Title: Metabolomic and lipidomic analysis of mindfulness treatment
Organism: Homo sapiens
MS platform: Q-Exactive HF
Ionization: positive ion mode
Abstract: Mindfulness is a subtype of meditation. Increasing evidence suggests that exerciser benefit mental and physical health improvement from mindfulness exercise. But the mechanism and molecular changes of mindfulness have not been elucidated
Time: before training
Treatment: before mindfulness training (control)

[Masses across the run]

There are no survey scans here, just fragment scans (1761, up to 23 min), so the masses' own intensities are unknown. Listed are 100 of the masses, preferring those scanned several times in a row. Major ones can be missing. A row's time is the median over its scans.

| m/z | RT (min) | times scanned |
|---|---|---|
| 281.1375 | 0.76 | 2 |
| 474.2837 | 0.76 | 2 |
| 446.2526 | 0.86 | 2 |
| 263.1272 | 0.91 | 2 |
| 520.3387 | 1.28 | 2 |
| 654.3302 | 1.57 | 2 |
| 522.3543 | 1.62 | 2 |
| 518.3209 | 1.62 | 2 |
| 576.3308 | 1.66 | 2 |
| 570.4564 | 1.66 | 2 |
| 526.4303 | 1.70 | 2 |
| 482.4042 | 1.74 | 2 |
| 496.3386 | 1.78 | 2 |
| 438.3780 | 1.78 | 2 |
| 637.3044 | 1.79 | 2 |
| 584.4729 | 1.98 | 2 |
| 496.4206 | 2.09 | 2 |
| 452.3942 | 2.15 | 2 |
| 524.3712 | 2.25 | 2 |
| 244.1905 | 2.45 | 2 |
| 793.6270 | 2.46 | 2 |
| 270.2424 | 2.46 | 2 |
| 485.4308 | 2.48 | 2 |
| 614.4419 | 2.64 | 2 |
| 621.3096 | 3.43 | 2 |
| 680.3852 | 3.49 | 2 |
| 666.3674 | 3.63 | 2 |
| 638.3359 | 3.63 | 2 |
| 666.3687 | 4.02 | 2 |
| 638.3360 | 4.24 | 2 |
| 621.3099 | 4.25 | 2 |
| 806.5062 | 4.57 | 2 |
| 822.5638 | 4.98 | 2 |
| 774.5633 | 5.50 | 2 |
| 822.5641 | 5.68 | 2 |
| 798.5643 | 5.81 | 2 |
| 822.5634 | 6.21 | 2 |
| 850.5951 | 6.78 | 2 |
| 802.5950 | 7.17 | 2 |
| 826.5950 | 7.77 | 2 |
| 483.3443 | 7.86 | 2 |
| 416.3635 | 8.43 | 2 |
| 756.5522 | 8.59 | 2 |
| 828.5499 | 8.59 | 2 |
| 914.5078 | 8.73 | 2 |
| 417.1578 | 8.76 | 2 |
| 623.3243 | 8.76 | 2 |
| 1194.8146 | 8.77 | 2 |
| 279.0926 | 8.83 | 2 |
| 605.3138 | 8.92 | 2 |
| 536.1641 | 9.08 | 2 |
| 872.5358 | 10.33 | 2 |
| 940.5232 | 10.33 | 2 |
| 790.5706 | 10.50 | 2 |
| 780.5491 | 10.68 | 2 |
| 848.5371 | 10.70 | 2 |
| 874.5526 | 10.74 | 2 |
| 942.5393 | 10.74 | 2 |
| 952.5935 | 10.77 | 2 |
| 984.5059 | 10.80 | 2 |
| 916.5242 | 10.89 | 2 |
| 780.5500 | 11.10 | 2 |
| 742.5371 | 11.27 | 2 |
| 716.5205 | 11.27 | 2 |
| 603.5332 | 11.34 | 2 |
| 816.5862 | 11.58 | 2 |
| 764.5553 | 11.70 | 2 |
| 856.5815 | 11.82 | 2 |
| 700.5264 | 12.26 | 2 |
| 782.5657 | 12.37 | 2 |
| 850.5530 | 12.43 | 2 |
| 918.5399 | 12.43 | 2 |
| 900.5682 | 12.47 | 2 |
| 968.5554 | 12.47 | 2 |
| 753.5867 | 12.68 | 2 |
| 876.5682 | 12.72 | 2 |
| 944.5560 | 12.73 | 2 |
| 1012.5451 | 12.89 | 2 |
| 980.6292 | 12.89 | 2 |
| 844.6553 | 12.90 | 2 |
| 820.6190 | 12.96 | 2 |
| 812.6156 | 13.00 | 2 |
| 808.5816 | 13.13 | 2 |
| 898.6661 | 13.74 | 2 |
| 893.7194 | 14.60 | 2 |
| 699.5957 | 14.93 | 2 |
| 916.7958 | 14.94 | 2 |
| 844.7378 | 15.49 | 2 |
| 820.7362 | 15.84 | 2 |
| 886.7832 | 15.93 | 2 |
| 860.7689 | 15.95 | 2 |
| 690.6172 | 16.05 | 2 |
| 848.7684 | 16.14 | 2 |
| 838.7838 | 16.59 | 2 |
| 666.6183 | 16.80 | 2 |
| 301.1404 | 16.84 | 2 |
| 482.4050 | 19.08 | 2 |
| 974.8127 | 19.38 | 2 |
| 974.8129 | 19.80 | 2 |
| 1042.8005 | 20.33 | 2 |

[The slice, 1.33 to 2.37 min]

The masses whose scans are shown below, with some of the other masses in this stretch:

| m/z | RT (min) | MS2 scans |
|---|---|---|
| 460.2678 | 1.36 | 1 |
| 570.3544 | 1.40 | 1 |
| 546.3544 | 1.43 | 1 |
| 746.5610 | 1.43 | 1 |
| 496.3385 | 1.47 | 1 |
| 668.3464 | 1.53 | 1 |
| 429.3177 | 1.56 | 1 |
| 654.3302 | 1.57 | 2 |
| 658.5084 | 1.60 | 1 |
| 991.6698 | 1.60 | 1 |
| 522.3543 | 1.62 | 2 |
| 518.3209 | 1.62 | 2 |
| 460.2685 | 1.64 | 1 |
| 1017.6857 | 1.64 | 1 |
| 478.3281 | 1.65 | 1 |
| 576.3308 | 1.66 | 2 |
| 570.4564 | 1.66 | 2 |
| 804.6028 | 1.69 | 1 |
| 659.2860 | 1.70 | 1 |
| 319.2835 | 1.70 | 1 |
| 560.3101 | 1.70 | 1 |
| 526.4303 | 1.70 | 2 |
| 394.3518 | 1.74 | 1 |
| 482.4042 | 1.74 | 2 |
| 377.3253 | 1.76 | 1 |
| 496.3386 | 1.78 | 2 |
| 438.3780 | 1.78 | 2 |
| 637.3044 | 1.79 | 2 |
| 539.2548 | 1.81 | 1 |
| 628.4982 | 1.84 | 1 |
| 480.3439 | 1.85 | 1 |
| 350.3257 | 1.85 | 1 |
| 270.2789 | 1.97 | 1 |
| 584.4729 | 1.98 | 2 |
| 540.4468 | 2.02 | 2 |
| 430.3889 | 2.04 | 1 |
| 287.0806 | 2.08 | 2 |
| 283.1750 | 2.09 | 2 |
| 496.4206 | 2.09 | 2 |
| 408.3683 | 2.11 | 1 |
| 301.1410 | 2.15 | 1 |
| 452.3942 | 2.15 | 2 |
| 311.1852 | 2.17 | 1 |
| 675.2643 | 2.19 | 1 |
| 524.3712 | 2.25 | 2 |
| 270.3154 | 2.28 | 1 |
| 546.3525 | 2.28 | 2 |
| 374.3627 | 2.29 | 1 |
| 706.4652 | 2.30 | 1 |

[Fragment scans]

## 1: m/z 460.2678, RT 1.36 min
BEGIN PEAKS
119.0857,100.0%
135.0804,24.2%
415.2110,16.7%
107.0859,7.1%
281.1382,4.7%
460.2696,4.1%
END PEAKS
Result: Precursor loses C2H7N to 415.2110. Candidate ion formulas, none certain: C26H38NO6+ 0.71. Assuming C26H38NO6+: assigned ions: 415.2110 C24H31O6+, 135.0804 C9H11O+, 119.0857 C9H11+. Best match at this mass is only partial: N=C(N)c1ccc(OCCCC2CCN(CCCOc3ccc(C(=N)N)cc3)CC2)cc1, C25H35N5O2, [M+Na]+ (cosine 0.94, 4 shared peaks).

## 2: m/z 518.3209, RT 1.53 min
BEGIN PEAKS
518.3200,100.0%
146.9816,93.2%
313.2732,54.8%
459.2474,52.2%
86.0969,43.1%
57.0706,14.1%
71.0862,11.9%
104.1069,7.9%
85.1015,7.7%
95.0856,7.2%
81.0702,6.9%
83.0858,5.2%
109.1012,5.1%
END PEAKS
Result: Probably LPC 16:0, C24H50NO7P, as [M+Na]+. Estimated probability 0.73.

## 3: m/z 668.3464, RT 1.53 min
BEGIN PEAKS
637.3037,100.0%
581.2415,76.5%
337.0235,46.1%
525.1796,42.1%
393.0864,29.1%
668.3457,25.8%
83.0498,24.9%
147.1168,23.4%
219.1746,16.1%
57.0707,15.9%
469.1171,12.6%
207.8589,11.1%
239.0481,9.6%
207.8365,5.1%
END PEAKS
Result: Tentative composition C34H56NO8P2+. Another ion of the same compound would help confirm this. Estimated probability 0.69.

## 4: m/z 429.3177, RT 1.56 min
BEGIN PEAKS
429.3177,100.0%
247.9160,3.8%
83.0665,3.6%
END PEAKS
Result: The ion is C22H46NaO6+. Another ion of the same compound would help confirm this.

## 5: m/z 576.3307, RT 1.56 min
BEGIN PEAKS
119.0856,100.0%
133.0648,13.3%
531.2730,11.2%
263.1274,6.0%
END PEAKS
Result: Low-mass fragments fit 119.0856 C9H11+. Candidate ion formulas, none certain: C35H46NO6+ 0.68.

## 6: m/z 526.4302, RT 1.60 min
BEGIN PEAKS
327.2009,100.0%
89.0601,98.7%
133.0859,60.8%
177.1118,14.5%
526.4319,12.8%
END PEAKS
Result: Likely formula C27H56O8 ([M+NH4]+, ion C27H60NO8+). Estimated probability 0.89. Likely class: Organooxygen compounds.

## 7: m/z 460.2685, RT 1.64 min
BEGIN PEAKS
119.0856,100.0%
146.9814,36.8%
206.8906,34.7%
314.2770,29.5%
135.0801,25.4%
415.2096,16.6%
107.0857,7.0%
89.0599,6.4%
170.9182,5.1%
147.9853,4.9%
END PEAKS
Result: Low-mass fragments fit 119.0856 C9H11+, 107.0857 C8H11+, 89.0599 C4H9O2+.

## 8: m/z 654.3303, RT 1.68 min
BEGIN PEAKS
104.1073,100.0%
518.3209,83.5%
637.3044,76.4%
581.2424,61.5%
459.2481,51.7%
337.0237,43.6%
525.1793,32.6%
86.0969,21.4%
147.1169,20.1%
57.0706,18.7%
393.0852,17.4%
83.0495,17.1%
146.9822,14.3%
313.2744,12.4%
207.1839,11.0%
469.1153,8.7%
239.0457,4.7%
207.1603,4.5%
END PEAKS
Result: Precursor loses NH3 to 637.3044. Tentative composition C33H54NO8P2+. A better scan would help confirm this. Estimated probability 0.76.

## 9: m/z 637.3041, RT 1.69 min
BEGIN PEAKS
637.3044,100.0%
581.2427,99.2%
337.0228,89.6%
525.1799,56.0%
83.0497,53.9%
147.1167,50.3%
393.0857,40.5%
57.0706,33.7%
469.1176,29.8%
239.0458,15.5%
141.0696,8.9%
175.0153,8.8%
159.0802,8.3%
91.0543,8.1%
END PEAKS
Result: Precursor loses C4H8 to 581.2427. Tentative composition C33H51O8P2+. Estimated probability 0.66.

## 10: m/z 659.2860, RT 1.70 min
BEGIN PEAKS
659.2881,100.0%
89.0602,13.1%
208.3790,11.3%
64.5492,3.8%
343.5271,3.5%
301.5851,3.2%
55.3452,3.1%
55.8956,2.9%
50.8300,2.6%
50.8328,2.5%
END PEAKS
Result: Tentative composition C33H50NaO8P2+. Another ion of the same compound would help confirm this.

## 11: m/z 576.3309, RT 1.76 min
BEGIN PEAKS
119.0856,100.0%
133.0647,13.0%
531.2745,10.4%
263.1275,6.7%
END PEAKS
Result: Precursor loses C2H7N to 531.2745. Low-mass fragments fit 119.0856 C9H11+. Candidate ion formulas, none certain: C35H46NO6+ 0.68.

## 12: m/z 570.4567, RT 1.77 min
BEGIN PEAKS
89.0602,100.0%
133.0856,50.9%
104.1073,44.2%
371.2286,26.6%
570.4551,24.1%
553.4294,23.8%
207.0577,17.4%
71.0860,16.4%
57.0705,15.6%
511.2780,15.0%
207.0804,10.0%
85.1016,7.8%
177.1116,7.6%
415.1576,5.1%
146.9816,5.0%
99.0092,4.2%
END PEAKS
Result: Tentative composition C29H64NO9+. Estimated probability 0.61.

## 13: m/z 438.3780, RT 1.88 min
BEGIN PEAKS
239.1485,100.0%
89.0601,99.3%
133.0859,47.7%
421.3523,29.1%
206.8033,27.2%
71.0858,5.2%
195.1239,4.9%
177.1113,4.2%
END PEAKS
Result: Precursor loses NH3 to 421.3523. Likely formula C23H48O6 ([M+NH4]+, ion C23H52NO6+). Estimated probability 0.87. Likely class: Organooxygen compounds.
Ranked candidates for C23H48O6 [M+NH4]+:
- 2-[2-[2-[2-(2-tridecoxyethoxy)ethoxy]ethoxy]ethoxy]ethanol, CCCCCCCCCCCCCOCCOCCOCCOCCOCCO 0.20
- CCCCCCCCCCCC(C)OCCOCCOCCOCCOCCO (in silico) 0.11
- something else 0.69

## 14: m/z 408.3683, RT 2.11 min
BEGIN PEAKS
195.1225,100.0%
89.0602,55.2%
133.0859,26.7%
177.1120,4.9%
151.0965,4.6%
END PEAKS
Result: Fragments: 195.1225 C8H19O5+, 151.0965 C6H15O4+. [M+NH4]+ of C22H46O5; a weak lead is 2-[2-[2-(2-tetradecoxyethoxy)ethoxy]ethoxy]ethanol, CCCCCCCCCCCCCCOCCOCCOCCOCCO or something close to it. Estimated probability 0.64. Likely class: Organooxygen compounds.

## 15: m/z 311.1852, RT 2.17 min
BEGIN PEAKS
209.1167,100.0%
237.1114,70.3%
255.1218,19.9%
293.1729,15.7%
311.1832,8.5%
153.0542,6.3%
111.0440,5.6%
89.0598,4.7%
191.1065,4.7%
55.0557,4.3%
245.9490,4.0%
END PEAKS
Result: Tentative composition C17H27O5+. This spectrum alone may not be enough to confirm it.

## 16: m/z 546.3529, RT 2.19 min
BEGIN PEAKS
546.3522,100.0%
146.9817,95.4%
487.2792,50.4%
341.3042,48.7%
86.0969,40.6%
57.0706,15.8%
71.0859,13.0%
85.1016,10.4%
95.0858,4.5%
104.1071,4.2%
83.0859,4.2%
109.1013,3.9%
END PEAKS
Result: Likely formula C26H54NO7P ([M+Na]+, ion C26H54NNaO7P+). Estimated probability 1.00. Likely class: Glycerophospholipids.

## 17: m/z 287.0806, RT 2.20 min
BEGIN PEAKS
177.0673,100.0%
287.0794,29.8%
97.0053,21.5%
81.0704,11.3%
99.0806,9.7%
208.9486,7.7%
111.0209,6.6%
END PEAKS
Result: Fragments: 177.0673 C7H14O3P+, 97.0053 CH6O3P+, 81.0704 C6H9+. [M+H]+ of C9H20O6P2; a weak lead is CCC1(COP(C)(=O)OC)COP(C)(=O)OC1 or something close to it. Estimated probability 0.53.
Ranked candidates for C9H20O6P2 [M+H]+:
- CCC1(COP(C)(=O)OC)COP(C)(=O)OC1 0.48
- something else 0.52

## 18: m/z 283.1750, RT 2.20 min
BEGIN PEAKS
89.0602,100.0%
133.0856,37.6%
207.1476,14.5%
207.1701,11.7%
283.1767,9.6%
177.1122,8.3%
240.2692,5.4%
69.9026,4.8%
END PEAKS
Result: Likely Hexaethylene glycol, OCCOCCOCCOCCOCCOCCO (C12H26O7, [M+H]+). Estimated probability 0.76. Likely class: Organooxygen compounds. A better scan would help confirm this.
Ranked candidates for C12H26O7 [M+H]+:
- Hexaethylene glycol, OCCOCCOCCOCCOCCOCCO 0.76
- something else 0.24

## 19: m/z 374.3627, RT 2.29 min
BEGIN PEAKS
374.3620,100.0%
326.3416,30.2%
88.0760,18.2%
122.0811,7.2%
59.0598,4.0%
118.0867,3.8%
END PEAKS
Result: Assigned product ions: 326.3416 C21H44NO+, 122.0811 C4H12NO3+, 118.0867 C5H12NO2+, 88.0760 C4H10NO+. [M+H]+ of C22H47NO3; a weak lead is N,N-bis(2-hydroxyethyl)octadecan-1-amine oxide, CCCCCCCCCCCCCCCCCC[N+]([O-])(CCO)CCO or something close to it. Estimated probability 0.56. Likely class: Organonitrogen compounds.

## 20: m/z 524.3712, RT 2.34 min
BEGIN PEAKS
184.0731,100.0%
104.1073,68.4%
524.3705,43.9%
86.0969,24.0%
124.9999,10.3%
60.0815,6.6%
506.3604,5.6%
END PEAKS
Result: Appears at about the same time as scan 16, and the two masses fit one molecule, C26H54NO7P, as [M+Na]+ there and [M+H]+ here. Fragment formulas: 506.3604 C26H53NO6P+, 184.0731 C5H15NO4P+, 124.9999 C2H6O4P+, 104.1073 C5H14NO+, 86.0969 C5H12N+, 60.0815 C3H10N+. Level 3: LPC 18:0 | C26H54NO7P | [M+H]+. Branching and the place of the chain on the backbone are not determined.

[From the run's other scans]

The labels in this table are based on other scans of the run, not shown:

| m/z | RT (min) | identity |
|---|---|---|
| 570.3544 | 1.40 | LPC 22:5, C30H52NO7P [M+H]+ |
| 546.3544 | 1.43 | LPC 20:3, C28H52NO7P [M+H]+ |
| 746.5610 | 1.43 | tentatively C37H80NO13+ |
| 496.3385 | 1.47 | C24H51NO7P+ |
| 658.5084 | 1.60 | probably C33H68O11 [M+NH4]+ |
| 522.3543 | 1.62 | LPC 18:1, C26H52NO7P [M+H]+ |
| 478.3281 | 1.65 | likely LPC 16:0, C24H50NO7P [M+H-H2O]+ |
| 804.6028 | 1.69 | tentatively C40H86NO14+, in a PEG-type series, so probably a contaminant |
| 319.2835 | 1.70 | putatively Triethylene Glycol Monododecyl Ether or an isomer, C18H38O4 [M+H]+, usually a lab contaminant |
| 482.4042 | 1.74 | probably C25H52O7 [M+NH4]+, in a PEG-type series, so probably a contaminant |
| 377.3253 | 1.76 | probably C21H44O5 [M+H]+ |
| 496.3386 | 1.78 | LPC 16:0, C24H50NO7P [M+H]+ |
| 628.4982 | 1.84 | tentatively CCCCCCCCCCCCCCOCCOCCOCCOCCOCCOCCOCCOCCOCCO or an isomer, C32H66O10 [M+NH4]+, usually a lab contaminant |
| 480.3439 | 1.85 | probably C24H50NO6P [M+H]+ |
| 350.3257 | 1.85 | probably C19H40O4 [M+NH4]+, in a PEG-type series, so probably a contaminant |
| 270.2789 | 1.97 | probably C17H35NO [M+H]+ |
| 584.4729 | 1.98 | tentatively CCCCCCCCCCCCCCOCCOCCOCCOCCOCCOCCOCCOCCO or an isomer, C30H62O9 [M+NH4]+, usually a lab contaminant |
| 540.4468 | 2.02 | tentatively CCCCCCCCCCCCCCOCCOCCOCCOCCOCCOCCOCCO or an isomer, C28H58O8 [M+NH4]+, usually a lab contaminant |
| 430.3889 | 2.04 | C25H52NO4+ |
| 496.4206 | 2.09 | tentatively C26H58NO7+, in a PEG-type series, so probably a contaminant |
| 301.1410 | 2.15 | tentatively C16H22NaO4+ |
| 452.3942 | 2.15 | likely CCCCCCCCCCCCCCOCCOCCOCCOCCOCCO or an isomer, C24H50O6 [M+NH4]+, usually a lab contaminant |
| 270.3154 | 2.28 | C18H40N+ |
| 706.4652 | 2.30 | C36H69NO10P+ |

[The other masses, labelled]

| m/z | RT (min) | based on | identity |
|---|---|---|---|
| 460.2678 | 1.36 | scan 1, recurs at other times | unlabelled (perhaps background, or a peak's tail) |
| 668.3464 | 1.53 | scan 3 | tentatively C34H56NO8P2+ |
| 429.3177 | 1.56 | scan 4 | probably C22H46NaO6+ |
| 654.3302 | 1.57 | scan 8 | tentatively C33H54NO8P2+ |
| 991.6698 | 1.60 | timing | probably [2M+H]+ of the molecule that gives 518.3209 (likely LPC 16:0) |
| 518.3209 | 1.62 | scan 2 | likely LPC 16:0, C24H50NO7P [M+Na]+ |
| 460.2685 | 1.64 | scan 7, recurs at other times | unlabelled (perhaps background, or a peak's tail) |
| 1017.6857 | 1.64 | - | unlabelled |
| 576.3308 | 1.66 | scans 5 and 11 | unlabelled |
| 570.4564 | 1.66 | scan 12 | tentatively C29H64NO9+, in a PEG-type series, so probably a contaminant |
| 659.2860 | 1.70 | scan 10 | tentatively C33H50NaO8P2+ |
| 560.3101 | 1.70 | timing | probably [M+K]+ of the molecule that gives 522.3543 (LPC 18:1) |
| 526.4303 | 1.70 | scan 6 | probably C27H56O8 [M+NH4]+, in a PEG-type series, so probably a contaminant |
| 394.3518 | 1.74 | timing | probably [M+NH4]+ of the molecule that gives 377.3253 (C21H44O5) |
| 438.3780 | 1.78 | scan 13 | probably C23H48O6 [M+NH4]+, in a PEG-type series, so probably a contaminant |
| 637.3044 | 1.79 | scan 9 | tentatively C33H51O8P2+ |
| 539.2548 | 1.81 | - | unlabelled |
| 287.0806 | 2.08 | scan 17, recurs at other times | tentatively CCC1(COP(C)(=O)OC)COP(C)(=O)OC1 or an isomer, C9H20O6P2 [M+H]+, usually a lab contaminant (perhaps background, or a peak's tail) |
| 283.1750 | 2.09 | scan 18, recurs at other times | likely Hexaethylene glycol, C12H26O7 [M+H]+, usually a lab contaminant (perhaps background, or a peak's tail) |
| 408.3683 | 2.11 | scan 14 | tentatively 2-[2-[2-(2-tetradecoxyethoxy)ethoxy]ethoxy]ethanol or an isomer, C22H46O5 [M+NH4]+, usually a lab contaminant |
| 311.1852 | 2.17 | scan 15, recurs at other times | tentatively C17H27O5+ (perhaps background, or a peak's tail) |
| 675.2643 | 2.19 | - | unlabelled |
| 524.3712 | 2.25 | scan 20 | LPC 18:0, C26H54NO7P [M+H]+ |
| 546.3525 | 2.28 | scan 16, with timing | probably [M+Na]+ of the molecule that gives 524.3712 (LPC 18:0) |
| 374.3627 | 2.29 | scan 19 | tentatively N,N-bis(2-hydroxyethyl)octadecan-1-amine oxide or an isomer, C22H47NO3 [M+H]+, usually a lab contaminant |

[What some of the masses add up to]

- At 1.62 min, 2 masses probably come from one molecule, LPC 18:1 (C26H52NO7P): 522.3543 [M+H]+ and 560.3101 [M+K]+.
- At 1.62 min, 2 masses probably come from one molecule, likely LPC 16:0 (C24H50NO7P): 518.3209 [M+Na]+ and 991.6698 [2M+H]+.
- At 1.76 min, 2 masses probably come from one molecule, C21H44O5: 377.3253 [M+H]+ and 394.3518 [M+NH4]+.
- At 2.25 min, 2 masses probably come from one molecule, LPC 18:0 (C26H54NO7P): 524.3712 [M+H]+ and 546.3525 [M+Na]+.